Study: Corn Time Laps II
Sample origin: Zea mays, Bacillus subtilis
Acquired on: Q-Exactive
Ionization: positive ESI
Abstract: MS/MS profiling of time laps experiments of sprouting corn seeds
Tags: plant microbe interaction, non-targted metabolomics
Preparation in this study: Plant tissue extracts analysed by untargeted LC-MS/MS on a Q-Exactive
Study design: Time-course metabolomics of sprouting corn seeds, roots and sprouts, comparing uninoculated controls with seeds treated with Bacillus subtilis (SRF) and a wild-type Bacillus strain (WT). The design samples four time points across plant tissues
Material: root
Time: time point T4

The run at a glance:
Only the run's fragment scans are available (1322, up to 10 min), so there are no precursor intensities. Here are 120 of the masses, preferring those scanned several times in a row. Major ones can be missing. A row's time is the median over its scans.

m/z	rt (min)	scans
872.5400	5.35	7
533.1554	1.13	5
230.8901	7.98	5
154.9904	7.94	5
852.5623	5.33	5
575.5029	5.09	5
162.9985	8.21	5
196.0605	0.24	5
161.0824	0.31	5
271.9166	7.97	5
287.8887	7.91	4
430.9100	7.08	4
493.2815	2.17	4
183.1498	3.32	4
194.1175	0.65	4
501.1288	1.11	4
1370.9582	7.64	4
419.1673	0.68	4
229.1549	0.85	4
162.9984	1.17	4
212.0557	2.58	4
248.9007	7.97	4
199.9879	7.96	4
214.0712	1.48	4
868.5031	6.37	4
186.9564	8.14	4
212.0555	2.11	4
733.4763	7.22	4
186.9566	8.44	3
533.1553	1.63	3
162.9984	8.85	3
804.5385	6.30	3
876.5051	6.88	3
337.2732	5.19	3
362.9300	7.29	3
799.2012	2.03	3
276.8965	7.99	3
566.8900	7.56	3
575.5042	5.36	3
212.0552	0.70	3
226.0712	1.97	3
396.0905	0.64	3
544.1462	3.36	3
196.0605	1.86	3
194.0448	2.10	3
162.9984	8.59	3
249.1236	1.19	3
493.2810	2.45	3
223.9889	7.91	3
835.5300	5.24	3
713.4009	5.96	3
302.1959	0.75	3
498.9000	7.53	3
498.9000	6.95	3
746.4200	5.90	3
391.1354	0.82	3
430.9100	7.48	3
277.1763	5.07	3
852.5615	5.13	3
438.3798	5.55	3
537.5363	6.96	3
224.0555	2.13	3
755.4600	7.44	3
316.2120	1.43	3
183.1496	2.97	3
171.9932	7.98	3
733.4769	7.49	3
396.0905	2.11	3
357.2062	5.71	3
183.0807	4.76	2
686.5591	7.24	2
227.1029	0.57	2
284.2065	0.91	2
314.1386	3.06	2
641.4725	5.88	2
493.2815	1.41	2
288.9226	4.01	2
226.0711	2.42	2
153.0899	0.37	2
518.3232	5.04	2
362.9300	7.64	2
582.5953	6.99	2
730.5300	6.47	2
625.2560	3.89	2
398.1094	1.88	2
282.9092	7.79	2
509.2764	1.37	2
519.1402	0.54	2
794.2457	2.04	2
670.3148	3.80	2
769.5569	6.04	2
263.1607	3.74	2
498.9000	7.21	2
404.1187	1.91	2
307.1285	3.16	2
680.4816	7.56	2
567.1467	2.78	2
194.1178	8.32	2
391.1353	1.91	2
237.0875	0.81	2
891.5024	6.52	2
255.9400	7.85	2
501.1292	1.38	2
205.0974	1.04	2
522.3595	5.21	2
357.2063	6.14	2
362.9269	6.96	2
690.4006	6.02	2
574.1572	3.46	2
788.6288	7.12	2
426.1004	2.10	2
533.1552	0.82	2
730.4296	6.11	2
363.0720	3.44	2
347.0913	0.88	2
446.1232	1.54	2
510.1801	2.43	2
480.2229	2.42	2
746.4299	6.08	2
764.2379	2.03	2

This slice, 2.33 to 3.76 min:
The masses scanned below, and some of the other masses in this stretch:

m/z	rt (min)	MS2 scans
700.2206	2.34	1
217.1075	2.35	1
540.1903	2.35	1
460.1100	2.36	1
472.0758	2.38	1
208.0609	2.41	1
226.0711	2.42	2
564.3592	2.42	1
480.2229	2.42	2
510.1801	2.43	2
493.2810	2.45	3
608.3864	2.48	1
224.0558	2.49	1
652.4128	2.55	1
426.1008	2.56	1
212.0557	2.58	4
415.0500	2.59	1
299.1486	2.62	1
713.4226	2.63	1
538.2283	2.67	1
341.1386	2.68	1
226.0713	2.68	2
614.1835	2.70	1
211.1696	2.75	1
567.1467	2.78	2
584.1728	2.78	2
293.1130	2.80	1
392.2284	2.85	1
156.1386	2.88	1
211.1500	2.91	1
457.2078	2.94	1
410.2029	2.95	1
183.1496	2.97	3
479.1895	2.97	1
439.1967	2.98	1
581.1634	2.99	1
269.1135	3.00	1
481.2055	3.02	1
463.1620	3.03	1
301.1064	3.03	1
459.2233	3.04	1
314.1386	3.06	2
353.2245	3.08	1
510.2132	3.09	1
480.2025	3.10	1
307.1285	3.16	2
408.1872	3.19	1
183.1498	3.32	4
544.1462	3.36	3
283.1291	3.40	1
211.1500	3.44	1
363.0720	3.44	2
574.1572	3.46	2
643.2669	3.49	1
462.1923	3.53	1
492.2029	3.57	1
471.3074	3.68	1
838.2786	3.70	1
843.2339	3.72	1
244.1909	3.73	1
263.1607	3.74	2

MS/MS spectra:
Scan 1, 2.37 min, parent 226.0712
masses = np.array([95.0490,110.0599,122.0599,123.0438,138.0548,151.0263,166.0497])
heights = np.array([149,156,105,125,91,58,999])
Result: Ion formula C10H12NO5+; adduct and structure open. (p = 1.00).
Annotated peaks: 166.0497: C8H8NO3+ (loss of C2H4O2); 138.0548: C7H8NO2+ (loss of C3H4O3); 123.0438: C7H7O2+; 122.0599: C7H8NO+; 110.0599: C6H8NO+; 95.0490: C6H7O+

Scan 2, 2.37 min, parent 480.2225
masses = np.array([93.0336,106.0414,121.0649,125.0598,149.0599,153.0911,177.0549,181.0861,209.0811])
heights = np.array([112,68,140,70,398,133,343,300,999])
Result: Ion C24H34NO9+, likely [M+NH4]+ of C24H30O9; structure open. (p = 0.97).
Annotated peaks: 209.0811: C11H13O4+; 181.0861: C10H13O3+; 177.0549: C10H9O3+; 153.0911: C9H13O2+; 149.0599: C9H9O2+; 125.0598: C7H9O2+; 121.0649: C8H9O+; 93.0336: C6H5O+

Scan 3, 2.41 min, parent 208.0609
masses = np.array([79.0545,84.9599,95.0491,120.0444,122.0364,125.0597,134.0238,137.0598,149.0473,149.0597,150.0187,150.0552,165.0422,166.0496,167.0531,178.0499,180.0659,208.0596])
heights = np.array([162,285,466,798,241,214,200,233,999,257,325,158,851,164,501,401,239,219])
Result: Tentative composition C10H10NO4+. (p = 0.81).
Annotated peaks: 208.0596: C10H10NO4+ precursor; 180.0659: C9H10NO3+ (loss of CO); 178.0499: C9H8NO3+ (loss of CH2O); 166.0496: C8H8NO3+ (loss of C2H2O); 165.0422: C8H7NO3+•; 150.0552: C8H8NO2+ (loss of C2H2O2); 150.0187: C7H4NO3+ (loss of C3H6O); 149.0597: C9H9O2+ (loss of CHNO2); 149.0473: C8H7NO2+•; 137.0598: C8H9O2+ (loss of C2HNO2); 134.0238: C7H4NO2+ (loss of C3H6O2); 125.0597: C7H9O2+ (loss of C3HNO2); 122.0364: C7H6O2+•; 120.0444: C7H6NO+ (loss of C3H4O3); 95.0491: C6H7O+; 79.0545: C6H7+

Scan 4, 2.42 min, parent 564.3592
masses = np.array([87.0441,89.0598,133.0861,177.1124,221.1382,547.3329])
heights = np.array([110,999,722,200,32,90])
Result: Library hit: dodecaethylene glycol; C24H50O13; [M+NH4]+; OCCOCCOCCOCCOCCOCCOCCOCCOCCOCCOCCOCCO. Class: Organic oxygen compounds > Organooxygen compounds.
Annotated peaks: 547.3329: C24H51O13+ (loss of NH3); 221.1382: C10H21O5+ from *CCOCCOCCOCCOCCO; 177.1124: C8H17O4+ from *CCOCCOCCOCCO; 133.0861: C6H13O3+ from *CCOCCOCCO; 89.0598: C4H9O2+ from *CCOCCO; 87.0441: C4H7O2+

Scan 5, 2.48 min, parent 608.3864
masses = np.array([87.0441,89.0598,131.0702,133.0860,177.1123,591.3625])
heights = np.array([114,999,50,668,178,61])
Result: Tentative: HO-PEG13-OH (C26H54O14, [M+NH4]+), OCCOCCOCCOCCOCCOCCOCCOCCOCCOCCOCCOCCOCCO, or a close isomer.
Annotated peaks: 177.1123: C8H17O4+; 133.0860: C6H13O3+; 89.0598: C4H9O2+; 87.0441: C4H7O2+

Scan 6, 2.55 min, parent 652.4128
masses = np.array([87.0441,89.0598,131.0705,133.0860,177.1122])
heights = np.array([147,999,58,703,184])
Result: Formula C28H58O15, ion [M+NH4]+. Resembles HO-PEG14-OH (OCCOCCOCCOCCOCCOCCOCCOCCOCCOCCOCCOCCOCCOCCO) but not peak for peak; possibly an isomer.
Annotated peaks: 177.1122: C8H17O4+; 133.0860: C6H13O3+; 131.0705: C6H11O3+; 89.0598: C4H9O2+; 87.0441: C4H7O2+

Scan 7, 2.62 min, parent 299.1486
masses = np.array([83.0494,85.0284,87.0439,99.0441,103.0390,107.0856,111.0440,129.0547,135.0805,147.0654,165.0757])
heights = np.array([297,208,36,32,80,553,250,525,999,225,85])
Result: Ion C15H23O6+, likely [M+H]+ of C15H22O6; structure open. (p = 0.98).
Annotated peaks: 165.0757: C6H13O5+; 147.0654: C6H11O4+; 135.0805: C9H11O+; 129.0547: C6H9O3+; 111.0440: C6H7O2+; 107.0856: C8H11+; 103.0390: C4H7O3+; 85.0284: C4H5O2+; 83.0494: C5H7O+
Possible structures for C15H22O6 [M+H]+ (probability): 0.17 Cc1ccc(C2OCC(O)C(C(O)C(O)CO)O2)cc1C; 0.08 Cc1ccc(C2OC(CO)C(O)C(C(O)CO)O2)cc1C; 0.06 Cc1ccc(C2OCC(O)C(C(O)C(O)CO)O2)c(C)c1; 0.69 none of these

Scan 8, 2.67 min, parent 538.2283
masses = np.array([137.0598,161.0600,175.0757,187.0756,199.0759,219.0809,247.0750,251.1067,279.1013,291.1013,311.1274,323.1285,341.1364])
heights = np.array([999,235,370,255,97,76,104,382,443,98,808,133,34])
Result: [M+NH4]+ of C26H32O11. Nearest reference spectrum Dehydrodiconiferyl alcohol 4-O-beta-D-glucopyranoside, COc1cc(C2Oc3c(OC)cc(C=CCO)cc3C2CO)ccc1OC1OC(CO)C(O)C(O)C1O; the fit is partial, so an isomer is as likely. Class: Phenylpropanoids and polyketides / 2-arylbenzofuran flavonoids.
Annotated peaks: 311.1274: C19H19O4+; 291.1013: C19H15O3+; 279.1013: C18H15O3+; 251.1067: C17H15O2+; 247.0750: C17H11O2+; 219.0809: C16H11O+; 199.0759: C13H11O2+; 187.0756: C12H11O2+; 175.0757: C11H11O2+; 161.0600: C10H9O2+; 137.0598: C8H9O2+

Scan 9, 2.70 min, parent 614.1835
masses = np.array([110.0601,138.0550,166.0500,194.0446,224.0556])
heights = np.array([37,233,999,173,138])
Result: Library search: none. Tentative formulas, best first: C23H37NO16P+, score 0.24; C28H33NNaO13+, score 0.14; C25H32N3O15+, score 0.11. By mass alone: 138.0550 C7H8NO2+.

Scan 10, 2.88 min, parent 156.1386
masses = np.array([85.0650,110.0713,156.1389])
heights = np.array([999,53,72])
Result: Ion formula C9H18NO+; adduct and structure open. (p = 0.99).
Annotated peaks: 156.1389: C9H18NO+ precursor; 85.0650: C5H9O+ (loss of C4H9N)

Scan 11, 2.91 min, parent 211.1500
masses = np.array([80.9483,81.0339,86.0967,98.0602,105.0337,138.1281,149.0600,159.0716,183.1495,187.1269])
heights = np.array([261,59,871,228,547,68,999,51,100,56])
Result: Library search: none. Formula: undetermined.

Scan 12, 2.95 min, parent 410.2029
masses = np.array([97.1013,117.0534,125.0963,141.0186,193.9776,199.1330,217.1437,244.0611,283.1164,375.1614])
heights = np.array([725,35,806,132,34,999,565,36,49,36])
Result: Ion C17H32NO10+, likely [M+NH4]+ of C17H28O10; structure open. (p = 0.99).
Annotated peaks: 217.1437: C11H21O4+; 199.1330: C11H19O3+; 141.0186: C6H5O4+; 125.0963: C8H13O+; 97.1013: C7H13+

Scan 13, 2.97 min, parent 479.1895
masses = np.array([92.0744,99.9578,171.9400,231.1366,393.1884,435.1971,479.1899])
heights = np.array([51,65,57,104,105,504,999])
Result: Ion formula C22H32NaO10+; adduct and structure open. This ion alone may not settle the call.

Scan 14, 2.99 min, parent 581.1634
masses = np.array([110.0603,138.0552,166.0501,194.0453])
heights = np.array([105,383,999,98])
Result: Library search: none. Formula: undetermined. By mass alone: 138.0552 C7H8NO2+, 110.0603 C6H8NO+.

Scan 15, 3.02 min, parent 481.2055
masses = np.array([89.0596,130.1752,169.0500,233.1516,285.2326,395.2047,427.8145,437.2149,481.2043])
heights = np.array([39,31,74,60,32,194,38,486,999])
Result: Ion C22H34NaO10+, likely [M+Na]+ of C22H34O10; structure open. (p = 0.93).
Annotated peaks: 481.2043: C22H34NaO10+ precursor; 437.2149: C21H34NaO8+ (loss of CO2); 395.2047: C19H32NaO7+ (loss of C3H2O3); 233.1516: C13H22NaO2+; 169.0500: C8H9O4+; 89.0596: C4H9O2+
Possible structures for C22H34O10 [M+Na]+ (probability): 0.35 CC1=CC(=O)CC(C)(C)C1CCC(C)OC1OC(COC(=O)CC(=O)O)C(O)C(O)C1O; 0.65 none of these

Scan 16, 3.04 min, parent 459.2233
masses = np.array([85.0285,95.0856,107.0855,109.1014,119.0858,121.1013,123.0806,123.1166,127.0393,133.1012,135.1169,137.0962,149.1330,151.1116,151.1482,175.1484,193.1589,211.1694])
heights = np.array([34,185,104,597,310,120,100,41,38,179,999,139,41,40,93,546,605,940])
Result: Comes out with scan 15, and the two masses fit one molecule, C22H34O10, as [M+Na]+ there and [M+H]+ here. [M+H]+ of C22H34O10; a weak lead is CC1=CC(=O)CC(C)(C)C1CCC(C)OC1OC(COC(=O)CC(=O)O)C(O)C(O)C1O or something close to it. (p = 0.70). Likely class: Fatty Acyls.
Annotated peaks: 211.1694: C13H23O2+; 193.1589: C13H21O+; 175.1484: C13H19+; 151.1482: C11H19+; 151.1116: C10H15O+; 149.1330: C11H17+; 137.0962: C9H13O+; 135.1169: C10H15+; 133.1012: C10H13+; 123.1166: C9H15+; 123.0806: C8H11O+; 121.1013: C9H13+; 119.0858: C9H11+; 109.1014: C8H13+; 107.0855: C8H11+; 95.0856: C7H11+

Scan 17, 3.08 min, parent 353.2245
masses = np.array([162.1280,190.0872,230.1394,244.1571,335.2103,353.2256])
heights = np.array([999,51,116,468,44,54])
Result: Ion formula C22H29N2O2+; adduct and structure open. (p = 1.00). Likely class: Oxazinanes.
Annotated peaks: 353.2256: C22H29N2O2+ precursor; 244.1571: C15H20N2O+•; 190.0872: C11H12NO2+; 162.1280: C11H16N+

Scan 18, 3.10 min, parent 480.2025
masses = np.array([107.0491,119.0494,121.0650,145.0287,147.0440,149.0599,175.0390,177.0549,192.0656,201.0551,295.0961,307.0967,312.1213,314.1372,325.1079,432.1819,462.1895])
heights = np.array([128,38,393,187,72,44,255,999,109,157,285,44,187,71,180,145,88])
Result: Ion C27H30NO7+, likely [M+H]+ of C27H29NO7; structure open. (p = 0.93).
Annotated peaks: 462.1895: C27H28NO6+ (loss of H2O); 432.1819: C26H26NO5+ (loss of CH4O2); 325.1079: C19H17O5+; 312.1213: C15H20O7+•; 307.0967: C19H15O4+; 295.0961: C18H15O4+; 201.0551: C12H9O3+; 192.0656: C10H10NO3+; 177.0549: C10H9O3+; 175.0390: C10H7O3+; 149.0599: C9H9O2+; 147.0440: C9H7O2+; 145.0287: C9H5O2+; 121.0650: C8H9O+; 107.0491: C7H7O+
Possible structures for C27H29NO7 [M+H]+ (probability): 0.16 COc1cc(C=CC(=O)NCCc2ccc(O)cc2)ccc1OC(CO)C(O)c1ccc(O)cc1 (in silico); 0.84 none of these

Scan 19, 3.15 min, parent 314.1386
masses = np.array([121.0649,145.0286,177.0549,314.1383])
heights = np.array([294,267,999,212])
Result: Neutral formula C18H19NO4 ([M+H]+); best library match feruloyltyramine, SMILES COc1cc(C=CC(=O)NCCc2ccc(O)cc2)ccc1O. Class: Phenols.
Annotated peaks: 314.1383: C18H20NO4+ precursor; 177.0549: C10H9O3+ feruloyl acylium; 145.0286: C9H5O2+; 121.0649: C8H9O+ from *CCc1ccc(O)cc1

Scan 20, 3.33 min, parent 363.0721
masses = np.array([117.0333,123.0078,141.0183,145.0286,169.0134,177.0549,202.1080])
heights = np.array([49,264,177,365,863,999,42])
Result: Ion C17H15O9+, likely [M+H]+ of C17H14O9; structure open. (p = 0.81).
Annotated peaks: 177.0549: C10H9O3+; 169.0134: C7H5O5+; 145.0286: C9H5O2+; 141.0183: C6H5O4+; 117.0333: C8H5O+

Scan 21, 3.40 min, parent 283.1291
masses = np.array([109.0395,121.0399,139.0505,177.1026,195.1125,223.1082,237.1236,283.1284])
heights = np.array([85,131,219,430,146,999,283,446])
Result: Ion C13H19N2O5+, likely [M+H]+ of C13H18N2O5; structure open. (p = 0.97). Likely class: Carboxylic acids and derivatives.
Annotated peaks: 283.1284: C13H19N2O5+ precursor; 237.1236: C12H17N2O3+ (loss of CH2O2); 223.1082: C11H15N2O3+ (loss of C2H4O2); 195.1125: C10H15N2O2+ (loss of C3H4O3); 177.1026: C10H13N2O+; 139.0505: C6H7N2O2+; 121.0399: C6H5N2O+; 109.0395: C5H5N2O+

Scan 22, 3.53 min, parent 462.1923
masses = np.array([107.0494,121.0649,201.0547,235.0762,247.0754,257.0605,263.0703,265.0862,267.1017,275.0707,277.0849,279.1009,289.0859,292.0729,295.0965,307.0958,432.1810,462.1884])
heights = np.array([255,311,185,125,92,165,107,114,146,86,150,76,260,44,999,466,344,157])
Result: Ion C27H28NO6+, likely [M+H]+ of C27H27NO6; structure open. (p = 0.93). Likely class: 2-arylbenzofuran flavonoids.
Annotated peaks: 462.1884: C27H28NO6+ precursor; 432.1810: C26H26NO5+ (loss of CH2O); 307.0958: C19H15O4+; 295.0965: C18H15O4+; 289.0859: C19H13O3+; 279.1009: C18H15O3+; 275.0707: C18H11O3+; 267.1017: C17H15O3+; 265.0862: C17H13O3+; 263.0703: C17H11O3+; 247.0754: C17H11O2+; 235.0762: C16H11O2+; 201.0547: C12H9O3+; 121.0649: C8H9O+; 107.0494: C7H7O+
Possible structures for C27H27NO6 [M+H]+ (probability): 0.15 COc1cc(C=CC(=O)NCCc2ccc(O)cc2)cc2c1OC(c1ccc(O)cc1)C2CO (in silico); 0.85 none of these

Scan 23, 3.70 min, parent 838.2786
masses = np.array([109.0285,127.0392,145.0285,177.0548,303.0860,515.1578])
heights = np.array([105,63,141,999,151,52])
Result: [M+NH4]+ of C38H44O20: Smiglaside C (Not validated), COc1cc(C=CC(=O)OCC2OC(CO)(OC3OC(COC(C)=O)C(OC(C)=O)C(O)C3OC(C)=O)C(OC(=O)C=Cc3ccc(O)c(OC)c3)C2O)ccc1O, or an isomer much like it. (p = 0.99). Likely class: Carboxylic acids and derivatives.
Annotated peaks: 303.0860: C16H15O6+; 177.0548: C10H9O3+; 145.0285: C9H5O2+; 127.0392: C6H7O3+; 109.0285: C6H5O2+
Possible structures for C38H44O20 [M+NH4]+ (probability): 0.35 Smiglaside C (Not validated), COc1cc(C=CC(=O)OCC2OC(CO)(OC3OC(COC(C)=O)C(OC(C)=O)C(O)C3OC(C)=O)C(OC(=O)C=Cc3ccc(O)c(OC)c3)C2O)ccc1O; 0.03 COc1cc(C=CC(=O)OCC2OC(COC(C)=O)(OC3OC(COC(C)=O)C(O)C(O)C3O)C(OC(=O)C=Cc3ccc(O)c(OC)c3)C2OC(C)=O)ccc1O; 0.62 none of these

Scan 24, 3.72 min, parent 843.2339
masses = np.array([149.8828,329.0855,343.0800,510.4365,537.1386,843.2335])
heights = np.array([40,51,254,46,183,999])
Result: Elutes with scan 23, and the two masses fit one molecule, C38H44O20, as [M+NH4]+ there and [M+Na]+ here. So this ion is probably C38H44NaO20+.

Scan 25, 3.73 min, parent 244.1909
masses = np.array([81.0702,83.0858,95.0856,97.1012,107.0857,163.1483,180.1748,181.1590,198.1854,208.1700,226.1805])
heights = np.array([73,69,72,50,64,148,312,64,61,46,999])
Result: Ion C13H26NO3+, likely [M+H]+ of C13H25NO3; structure open. (p = 0.98). Likely class: Fatty Acyls.
Annotated peaks: 226.1805: C13H24NO2+ (loss of H2O); 208.1700: C13H22NO+ (loss of 2 H2O); 198.1854: C12H24NO+ (loss of CH2O2); 181.1590: C12H21O+ (loss of CH5NO2); 180.1748: C12H22N+ (loss of CH2O2 + H2O); 163.1483: C12H19+; 107.0857: C8H11+; 97.1012: C7H13+; 95.0856: C7H11+; 83.0858: C6H11+; 81.0702: C6H9+
Possible structures for C13H25NO3 [M+H]+ (probability): 0.21 13-amino-13-oxotridecanoic acid, NC(=O)CCCCCCCCCCCC(=O)O (in silico); 0.79 none of these

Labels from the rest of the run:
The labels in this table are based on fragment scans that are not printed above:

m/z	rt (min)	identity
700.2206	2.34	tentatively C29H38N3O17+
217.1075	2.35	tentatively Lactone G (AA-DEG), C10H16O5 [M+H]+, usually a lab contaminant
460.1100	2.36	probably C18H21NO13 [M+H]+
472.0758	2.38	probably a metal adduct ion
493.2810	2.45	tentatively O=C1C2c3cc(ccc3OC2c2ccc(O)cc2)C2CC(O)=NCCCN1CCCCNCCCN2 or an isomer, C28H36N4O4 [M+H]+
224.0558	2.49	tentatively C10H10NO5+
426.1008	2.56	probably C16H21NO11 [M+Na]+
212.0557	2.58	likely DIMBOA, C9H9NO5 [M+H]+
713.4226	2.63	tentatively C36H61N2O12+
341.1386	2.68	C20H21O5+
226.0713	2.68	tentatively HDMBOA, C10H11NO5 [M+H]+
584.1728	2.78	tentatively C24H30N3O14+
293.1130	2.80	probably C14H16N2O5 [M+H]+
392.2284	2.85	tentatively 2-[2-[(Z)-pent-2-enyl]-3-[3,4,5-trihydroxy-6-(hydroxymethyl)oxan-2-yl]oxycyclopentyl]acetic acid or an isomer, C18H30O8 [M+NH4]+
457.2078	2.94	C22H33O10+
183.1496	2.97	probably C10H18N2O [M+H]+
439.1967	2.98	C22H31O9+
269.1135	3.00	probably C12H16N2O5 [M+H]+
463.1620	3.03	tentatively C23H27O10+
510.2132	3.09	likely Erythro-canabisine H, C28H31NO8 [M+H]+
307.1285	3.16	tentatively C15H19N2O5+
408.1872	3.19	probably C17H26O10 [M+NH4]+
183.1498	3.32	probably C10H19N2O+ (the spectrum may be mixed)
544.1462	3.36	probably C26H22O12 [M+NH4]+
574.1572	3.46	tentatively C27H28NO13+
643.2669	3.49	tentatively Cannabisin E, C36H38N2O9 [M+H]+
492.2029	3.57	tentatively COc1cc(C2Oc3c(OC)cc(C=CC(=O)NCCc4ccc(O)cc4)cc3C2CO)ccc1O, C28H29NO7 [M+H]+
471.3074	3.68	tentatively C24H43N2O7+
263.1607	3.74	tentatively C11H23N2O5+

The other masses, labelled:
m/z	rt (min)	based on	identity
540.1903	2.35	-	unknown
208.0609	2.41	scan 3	tentatively C10H10NO4+
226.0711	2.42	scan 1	C10H12NO5+
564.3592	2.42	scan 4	putatively dodecaethylene glycol, C24H50O13 [M+NH4]+, usually a lab contaminant
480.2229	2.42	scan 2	probably C24H30O9 [M+NH4]+
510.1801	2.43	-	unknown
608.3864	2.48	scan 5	tentatively HO-PEG13-OH or an isomer, C26H54O14 [M+NH4]+, usually a lab contaminant
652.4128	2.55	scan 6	tentatively HO-PEG14-OH or an isomer, C28H58O15 [M+NH4]+, usually a lab contaminant
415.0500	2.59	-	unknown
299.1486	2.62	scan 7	probably C15H22O6 [M+H]+
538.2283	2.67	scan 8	tentatively Dehydrodiconiferyl alcohol 4-O-beta-D-glucopyranoside or an isomer, C26H32O11 [M+NH4]+
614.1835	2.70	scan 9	unknown
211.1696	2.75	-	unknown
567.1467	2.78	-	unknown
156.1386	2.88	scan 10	C9H18NO+
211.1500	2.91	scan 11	unknown
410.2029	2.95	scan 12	probably C17H28O10 [M+NH4]+
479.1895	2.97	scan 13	probably C22H32NaO10+
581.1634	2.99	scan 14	unknown
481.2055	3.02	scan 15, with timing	probably [M+Na]+ of the molecule that gives 459.2233 (C22H34O10)
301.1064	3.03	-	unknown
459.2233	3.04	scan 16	tentatively CC1=CC(=O)CC(C)(C)C1CCC(C)OC1OC(COC(=O)CC(=O)O)C(O)C(O)C1O or an isomer, C22H34O10 [M+H]+
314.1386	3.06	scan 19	putatively feruloyltyramine, C18H19NO4 [M+H]+
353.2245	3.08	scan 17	C22H29N2O2+
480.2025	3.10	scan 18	probably C27H29NO7 [M+H]+
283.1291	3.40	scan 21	probably C13H18N2O5 [M+H]+
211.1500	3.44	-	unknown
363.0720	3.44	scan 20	probably C17H14O9 [M+H]+
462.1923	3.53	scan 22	probably C27H27NO6 [M+H]+
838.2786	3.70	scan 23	Smiglaside C (Not validated) or an isomer, C38H44O20 [M+NH4]+
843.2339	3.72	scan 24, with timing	probably [M+Na]+ of the molecule that gives 838.2786 (Smiglaside C (Not validated) or an isomer)
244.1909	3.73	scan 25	probably C13H25NO3 [M+H]+

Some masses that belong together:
- At 3.04 min, 2 masses probably come from one molecule, tentatively CC1=CC(=O)CC(C)(C)C1CCC(C)OC1OC(COC(=O)CC(=O)O)C(O)C(O)C1O or an isomer (C22H34O10): 459.2233 [M+H]+ and 481.2055 [M+Na]+.
- At 3.70 min, 2 masses probably come from one molecule, Smiglaside C (Not validated) or an isomer (C38H44O20): 838.2786 [M+NH4]+ and 843.2339 [M+Na]+.